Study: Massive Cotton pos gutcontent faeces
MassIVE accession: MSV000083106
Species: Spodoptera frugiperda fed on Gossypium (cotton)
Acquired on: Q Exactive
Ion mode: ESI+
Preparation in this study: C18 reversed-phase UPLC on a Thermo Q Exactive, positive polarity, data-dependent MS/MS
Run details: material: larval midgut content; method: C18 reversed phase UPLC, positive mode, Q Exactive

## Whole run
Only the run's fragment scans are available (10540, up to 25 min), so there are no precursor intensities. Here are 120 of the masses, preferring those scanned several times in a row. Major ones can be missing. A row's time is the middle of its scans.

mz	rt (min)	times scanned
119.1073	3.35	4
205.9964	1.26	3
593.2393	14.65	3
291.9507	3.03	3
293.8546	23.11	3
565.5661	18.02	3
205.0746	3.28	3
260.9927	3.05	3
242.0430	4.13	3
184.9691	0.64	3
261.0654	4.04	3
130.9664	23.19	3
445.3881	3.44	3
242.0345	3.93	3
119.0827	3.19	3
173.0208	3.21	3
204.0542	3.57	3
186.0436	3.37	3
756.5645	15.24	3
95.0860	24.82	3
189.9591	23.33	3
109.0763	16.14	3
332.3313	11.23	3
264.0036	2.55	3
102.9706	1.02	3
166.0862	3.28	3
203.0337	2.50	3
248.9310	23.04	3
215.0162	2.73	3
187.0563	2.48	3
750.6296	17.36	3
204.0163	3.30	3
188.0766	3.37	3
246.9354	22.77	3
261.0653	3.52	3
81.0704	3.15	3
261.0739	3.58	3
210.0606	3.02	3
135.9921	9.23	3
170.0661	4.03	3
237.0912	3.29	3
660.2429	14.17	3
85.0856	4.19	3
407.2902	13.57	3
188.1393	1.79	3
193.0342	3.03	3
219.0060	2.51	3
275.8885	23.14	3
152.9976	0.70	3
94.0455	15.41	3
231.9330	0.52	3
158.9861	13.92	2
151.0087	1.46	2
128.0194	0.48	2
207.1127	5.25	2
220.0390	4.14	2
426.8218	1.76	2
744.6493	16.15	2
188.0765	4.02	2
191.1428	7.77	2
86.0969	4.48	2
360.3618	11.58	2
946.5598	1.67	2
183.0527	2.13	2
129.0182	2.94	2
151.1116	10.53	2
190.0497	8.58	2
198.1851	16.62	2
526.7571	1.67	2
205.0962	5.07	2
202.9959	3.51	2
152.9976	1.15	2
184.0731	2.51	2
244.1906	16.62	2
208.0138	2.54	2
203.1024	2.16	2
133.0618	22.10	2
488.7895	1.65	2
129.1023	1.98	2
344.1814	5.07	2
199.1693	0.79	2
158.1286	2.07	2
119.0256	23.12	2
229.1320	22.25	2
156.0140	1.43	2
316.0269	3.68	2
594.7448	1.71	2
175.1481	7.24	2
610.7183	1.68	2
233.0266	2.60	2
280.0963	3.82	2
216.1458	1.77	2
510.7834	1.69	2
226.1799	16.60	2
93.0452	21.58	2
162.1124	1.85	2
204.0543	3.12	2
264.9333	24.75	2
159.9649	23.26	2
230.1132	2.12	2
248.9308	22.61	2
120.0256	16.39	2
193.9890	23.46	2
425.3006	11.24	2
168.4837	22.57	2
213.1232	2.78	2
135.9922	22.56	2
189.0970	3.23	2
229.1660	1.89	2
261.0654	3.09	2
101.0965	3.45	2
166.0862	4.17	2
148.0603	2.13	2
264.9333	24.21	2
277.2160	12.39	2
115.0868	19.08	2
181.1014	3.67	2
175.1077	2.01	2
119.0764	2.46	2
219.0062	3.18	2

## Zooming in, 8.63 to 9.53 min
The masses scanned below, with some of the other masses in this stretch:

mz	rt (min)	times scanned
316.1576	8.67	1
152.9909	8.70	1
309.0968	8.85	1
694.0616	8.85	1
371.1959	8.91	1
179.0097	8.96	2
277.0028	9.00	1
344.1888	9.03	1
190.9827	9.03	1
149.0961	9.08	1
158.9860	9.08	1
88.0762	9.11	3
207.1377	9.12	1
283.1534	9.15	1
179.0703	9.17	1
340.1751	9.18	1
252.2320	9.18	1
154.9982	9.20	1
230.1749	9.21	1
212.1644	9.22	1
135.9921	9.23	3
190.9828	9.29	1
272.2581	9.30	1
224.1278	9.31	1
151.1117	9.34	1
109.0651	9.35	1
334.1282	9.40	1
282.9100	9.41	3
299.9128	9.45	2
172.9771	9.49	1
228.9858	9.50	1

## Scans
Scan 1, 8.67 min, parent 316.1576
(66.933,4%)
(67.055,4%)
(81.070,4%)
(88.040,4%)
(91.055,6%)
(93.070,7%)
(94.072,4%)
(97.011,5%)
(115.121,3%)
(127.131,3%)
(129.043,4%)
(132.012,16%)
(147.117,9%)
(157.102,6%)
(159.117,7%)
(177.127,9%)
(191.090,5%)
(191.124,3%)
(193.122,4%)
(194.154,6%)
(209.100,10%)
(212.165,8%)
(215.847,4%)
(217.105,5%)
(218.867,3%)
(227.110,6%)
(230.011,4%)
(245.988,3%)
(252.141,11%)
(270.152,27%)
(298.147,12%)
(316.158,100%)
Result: The ion is C15H26NO4S+.
Fragment ions: m/z 67.055 C5H7+; m/z 81.070 C6H9+; m/z 88.040 C3H6NO2+; m/z 91.055 C7H7+; m/z 93.070 C7H9+; m/z 97.011 C5H5S+; m/z 132.012 C4H6NO2S+; m/z 147.117 C11H15+; m/z 157.102 C12H13+; m/z 159.117 C12H15+; m/z 177.127 C12H17O+; m/z 191.090 C12H15S+; m/z 194.154 C12H20NO+; m/z 209.100 C12H17OS+; m/z 212.165 C12H22NO2+; m/z 217.105 C14H17S+; m/z 227.110 C12H19O2S+ loss of C3H7NO2; m/z 270.152 C14H24NO2S+ loss of CH2O2; m/z 298.147 C15H24NO3S+ loss of H2O; m/z 316.158 C15H26NO4S+ precursor

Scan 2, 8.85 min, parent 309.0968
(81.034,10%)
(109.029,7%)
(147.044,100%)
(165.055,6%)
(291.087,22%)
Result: The ion is C15H17O7+. Class: Cinnamic acids and derivatives.
Fragment ions: m/z 81.034 C5H5O+; m/z 109.029 C6H5O2+; m/z 147.044 C9H7O2+; m/z 165.055 C9H9O3+; m/z 291.087 C15H15O6+ loss of H2O

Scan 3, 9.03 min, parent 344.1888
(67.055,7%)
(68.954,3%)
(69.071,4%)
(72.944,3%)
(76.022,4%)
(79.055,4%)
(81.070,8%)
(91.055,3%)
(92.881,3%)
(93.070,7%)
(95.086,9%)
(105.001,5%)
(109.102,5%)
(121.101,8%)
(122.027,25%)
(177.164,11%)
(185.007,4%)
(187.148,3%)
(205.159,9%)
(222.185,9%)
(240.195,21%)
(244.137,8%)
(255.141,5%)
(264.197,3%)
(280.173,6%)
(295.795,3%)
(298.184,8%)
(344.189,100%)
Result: The ion is C17H30NO4S+. Class: Carboxylic acids and derivatives.
Fragment ions: m/z 67.055 C5H7+; m/z 69.071 C5H9+; m/z 76.022 C2H6NS+; m/z 79.055 C6H7+; m/z 81.070 C6H9+; m/z 91.055 C7H7+; m/z 93.070 C7H9+; m/z 95.086 C7H11+; m/z 105.001 C3H5O2S+; m/z 109.102 C8H13+; m/z 121.101 C9H13+; m/z 122.027 C3H8NO2S+; m/z 177.164 C13H21+; m/z 187.148 C14H19+; m/z 205.159 C14H21O+; m/z 222.185 C14H24NO+; m/z 244.137 C12H22NO2S+; m/z 264.197 C16H26NO2+ loss of CH4O2S; m/z 280.173 C16H26NOS+ loss of CH2O2 + H2O; m/z 298.184 C16H28NO2S+ loss of CH2O2; m/z 344.189 C17H30NO4S+ precursor

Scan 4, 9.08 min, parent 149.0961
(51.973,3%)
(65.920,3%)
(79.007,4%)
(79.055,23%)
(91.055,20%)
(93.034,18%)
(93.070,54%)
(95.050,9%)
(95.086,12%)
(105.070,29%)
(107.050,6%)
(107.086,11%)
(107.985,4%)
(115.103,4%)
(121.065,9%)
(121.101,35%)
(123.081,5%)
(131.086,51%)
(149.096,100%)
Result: The ion is C10H13O+.
Fragment ions: m/z 79.055 C6H7+ loss of C4H6O; m/z 91.055 C7H7+ loss of C3H6O; m/z 93.034 C6H5O+ loss of C4H8; m/z 93.070 C7H9+ loss of C3H4O; m/z 95.050 C6H7O+ loss of C4H6; m/z 95.086 C7H11+ loss of C3H2O; m/z 105.070 C8H9+ loss of C2H4O; m/z 107.050 C7H7O+ loss of C3H6; m/z 107.086 C8H11+ loss of C2H2O; m/z 121.065 C8H9O+ loss of C2H4; m/z 121.101 C9H13+ loss of CO; m/z 123.081 C8H11O+ loss of C2H2; m/z 131.086 C10H11+ loss of H2O; m/z 149.096 C10H13O+ precursor

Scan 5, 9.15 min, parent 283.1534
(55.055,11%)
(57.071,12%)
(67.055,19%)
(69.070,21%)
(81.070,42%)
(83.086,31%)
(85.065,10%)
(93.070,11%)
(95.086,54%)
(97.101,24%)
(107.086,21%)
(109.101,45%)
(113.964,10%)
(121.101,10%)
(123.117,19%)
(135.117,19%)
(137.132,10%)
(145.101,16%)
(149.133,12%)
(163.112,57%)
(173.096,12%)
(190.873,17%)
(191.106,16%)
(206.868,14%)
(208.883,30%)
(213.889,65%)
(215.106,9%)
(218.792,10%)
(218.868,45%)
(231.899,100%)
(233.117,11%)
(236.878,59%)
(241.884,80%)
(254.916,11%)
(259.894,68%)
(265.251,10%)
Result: Ion formula probably C15H23O5+.

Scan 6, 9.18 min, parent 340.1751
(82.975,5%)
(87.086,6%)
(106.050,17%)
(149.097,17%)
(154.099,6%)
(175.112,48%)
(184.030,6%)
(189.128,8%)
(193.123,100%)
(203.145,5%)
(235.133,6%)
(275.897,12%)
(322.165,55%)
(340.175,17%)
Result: Ion C17H26NO6+, likely [M+H]+ of C17H25NO6; structure open.
Chance of each structure for C17H25NO6 [M+H]+: CC(=O)CCCc1oc(CCC(=O)NC(CO)C(=O)O)c(C)c1C (in silico), p=0.20; other, p=0.80
Fragment ions: m/z 106.050 C3H8NO3+; m/z 149.097 C10H13O+; m/z 175.112 C12H15O+; m/z 189.128 C13H17O+; m/z 193.123 C12H17O2+; m/z 235.133 C14H19O3+; m/z 322.165 C17H24NO5+ loss of H2O; m/z 340.175 C17H26NO6+ precursor

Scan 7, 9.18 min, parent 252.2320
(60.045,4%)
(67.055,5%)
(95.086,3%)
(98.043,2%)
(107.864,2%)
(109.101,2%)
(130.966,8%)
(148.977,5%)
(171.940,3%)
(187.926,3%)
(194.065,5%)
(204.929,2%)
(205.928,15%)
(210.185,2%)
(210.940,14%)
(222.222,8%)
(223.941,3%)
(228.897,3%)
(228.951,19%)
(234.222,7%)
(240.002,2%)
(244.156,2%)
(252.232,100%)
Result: Precursor loses H2O to 234.222, CH2O to 222.222. Small ions: 109.101 C8H13+, 95.086 C7H11+, 67.055 C5H7+, 60.045 C2H6NO+. No formula scored well. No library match.

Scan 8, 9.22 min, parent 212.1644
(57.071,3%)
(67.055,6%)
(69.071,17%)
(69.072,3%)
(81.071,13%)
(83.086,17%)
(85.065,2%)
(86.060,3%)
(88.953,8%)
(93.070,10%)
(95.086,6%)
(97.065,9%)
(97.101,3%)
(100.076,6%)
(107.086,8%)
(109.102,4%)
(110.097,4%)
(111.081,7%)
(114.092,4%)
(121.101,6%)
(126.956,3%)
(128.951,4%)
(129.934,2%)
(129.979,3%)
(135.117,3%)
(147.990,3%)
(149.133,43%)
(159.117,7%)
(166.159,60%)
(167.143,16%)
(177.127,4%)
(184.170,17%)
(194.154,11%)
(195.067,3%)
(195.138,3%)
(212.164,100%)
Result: The ion is C12H22NO2+.
Fragment ions: m/z 57.071 C4H9+; m/z 67.055 C5H7+; m/z 69.071 C5H9+; m/z 81.071 C6H9+; m/z 83.086 C6H11+; m/z 85.065 C5H9O+; m/z 86.060 C4H8NO+; m/z 93.070 C7H9+; m/z 95.086 C7H11+; m/z 97.065 C6H9O+; m/z 97.101 C7H13+; m/z 100.076 C5H10NO+; m/z 107.086 C8H11+; m/z 109.102 C8H13+; m/z 110.097 C7H12N+; m/z 111.081 C7H11O+; m/z 114.092 C6H12NO+ loss of C6H10O; m/z 121.101 C9H13+ loss of C3H9NO2; m/z 135.117 C10H15+ loss of C2H7NO2; m/z 149.133 C11H17+ loss of CH5NO2; m/z 159.117 C12H15+ loss of 2 H2O + NH3; m/z 166.159 C11H20N+ loss of CH2O2; m/z 167.143 C11H19O+ loss of CH3NO; m/z 177.127 C12H17O+ loss of H2O + NH3; m/z 184.170 C11H22NO+ loss of CO; m/z 194.154 C12H20NO+ loss of H2O; m/z 195.138 C12H19O2+ loss of NH3; m/z 212.164 C12H22NO2+ precursor

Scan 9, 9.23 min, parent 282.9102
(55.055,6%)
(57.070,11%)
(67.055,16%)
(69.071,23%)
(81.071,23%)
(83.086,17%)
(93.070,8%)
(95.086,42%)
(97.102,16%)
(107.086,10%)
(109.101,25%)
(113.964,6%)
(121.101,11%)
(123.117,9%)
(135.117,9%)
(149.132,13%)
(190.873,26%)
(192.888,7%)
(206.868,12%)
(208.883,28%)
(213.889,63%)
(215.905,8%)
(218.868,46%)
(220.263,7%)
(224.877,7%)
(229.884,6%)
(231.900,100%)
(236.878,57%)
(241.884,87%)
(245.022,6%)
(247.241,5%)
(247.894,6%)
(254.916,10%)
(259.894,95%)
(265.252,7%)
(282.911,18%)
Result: Likely inorganic or metal-containing ion.

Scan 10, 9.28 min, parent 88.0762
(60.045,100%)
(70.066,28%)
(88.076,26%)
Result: Precursor loses H2O to 70.066, C2H4 to 60.045. Small ions: 70.066 C4H8N+, 60.045 C2H6NO+. No formula scored well. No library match.

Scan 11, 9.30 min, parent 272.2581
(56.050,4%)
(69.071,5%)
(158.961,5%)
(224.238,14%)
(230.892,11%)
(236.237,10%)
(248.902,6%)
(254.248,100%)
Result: Ion C16H34NO2+, likely [M+H]+ of C16H33NO2; structure open.
Fragment ions: m/z 56.050 C3H6N+; m/z 69.071 C5H9+; m/z 224.238 C15H30N+ loss of CH4O2; m/z 236.237 C16H30N+ loss of 2 H2O; m/z 254.248 C16H32NO+ loss of H2O

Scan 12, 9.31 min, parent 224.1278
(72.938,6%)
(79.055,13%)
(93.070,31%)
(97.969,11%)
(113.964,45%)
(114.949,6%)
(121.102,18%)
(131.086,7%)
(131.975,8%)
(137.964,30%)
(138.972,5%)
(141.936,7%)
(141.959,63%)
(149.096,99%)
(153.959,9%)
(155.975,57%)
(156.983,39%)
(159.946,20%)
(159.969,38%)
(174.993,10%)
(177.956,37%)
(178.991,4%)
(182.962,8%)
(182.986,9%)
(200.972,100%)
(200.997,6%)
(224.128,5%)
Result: The ion is C12H18NO3+. Some main peaks are unassigned, so the spectrum may be mixed.

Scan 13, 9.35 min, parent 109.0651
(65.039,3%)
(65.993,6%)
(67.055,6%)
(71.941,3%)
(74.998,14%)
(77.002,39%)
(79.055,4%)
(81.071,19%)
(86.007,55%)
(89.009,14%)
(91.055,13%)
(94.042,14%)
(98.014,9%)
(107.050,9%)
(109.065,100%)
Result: Ion C7H9O+, likely [M+H]+ of C7H8O; structure open.

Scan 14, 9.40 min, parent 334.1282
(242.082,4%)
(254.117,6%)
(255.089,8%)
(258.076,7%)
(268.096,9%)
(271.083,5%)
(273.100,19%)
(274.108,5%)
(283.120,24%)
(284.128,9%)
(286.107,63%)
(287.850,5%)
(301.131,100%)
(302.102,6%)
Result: Ion formula probably C17H20NO6+.

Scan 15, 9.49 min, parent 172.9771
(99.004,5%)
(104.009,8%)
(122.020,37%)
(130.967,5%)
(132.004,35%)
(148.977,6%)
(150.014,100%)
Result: Likely inorganic or metal-containing ion.

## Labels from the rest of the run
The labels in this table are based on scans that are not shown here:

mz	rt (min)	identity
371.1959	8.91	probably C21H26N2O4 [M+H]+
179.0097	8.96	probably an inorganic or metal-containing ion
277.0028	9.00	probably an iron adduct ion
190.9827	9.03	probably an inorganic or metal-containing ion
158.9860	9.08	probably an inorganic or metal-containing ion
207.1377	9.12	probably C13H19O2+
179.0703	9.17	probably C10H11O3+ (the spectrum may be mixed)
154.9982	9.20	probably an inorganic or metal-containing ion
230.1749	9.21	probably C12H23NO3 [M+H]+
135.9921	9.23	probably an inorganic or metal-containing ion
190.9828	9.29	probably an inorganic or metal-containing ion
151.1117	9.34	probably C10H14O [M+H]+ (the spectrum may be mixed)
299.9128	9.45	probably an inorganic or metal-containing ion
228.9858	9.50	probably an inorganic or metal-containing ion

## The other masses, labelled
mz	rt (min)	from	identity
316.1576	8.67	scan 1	C15H26NO4S+
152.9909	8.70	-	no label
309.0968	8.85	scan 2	C15H17O7+
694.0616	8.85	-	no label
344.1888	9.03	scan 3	C17H30NO4S+
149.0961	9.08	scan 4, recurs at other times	C10H13O+ (perhaps background, or a peak's tail)
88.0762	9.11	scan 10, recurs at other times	no label (perhaps background, or a peak's tail)
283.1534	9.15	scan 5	tentatively C15H23O5+
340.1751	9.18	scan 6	probably C17H25NO6 [M+H]+
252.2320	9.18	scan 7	no label
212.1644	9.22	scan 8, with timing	probably [M+H-H2O]+ of the molecule that gives 230.1749 (C12H23NO3)
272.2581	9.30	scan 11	probably C16H33NO2 [M+H]+
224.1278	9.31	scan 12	probably C12H18NO3+ (the spectrum may be mixed)
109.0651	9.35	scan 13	probably C7H8O [M+H]+
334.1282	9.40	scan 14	tentatively C17H20NO6+
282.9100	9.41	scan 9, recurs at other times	probably an inorganic or metal-containing ion (perhaps background, or a peak's tail)
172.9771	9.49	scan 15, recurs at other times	probably an inorganic or metal-containing ion (perhaps background, or a peak's tail)

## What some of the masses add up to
- At 9.21 min, 2 masses probably come from one molecule, C12H23NO3: 230.1749 [M+H]+ and 212.1644 [M+H-H2O]+.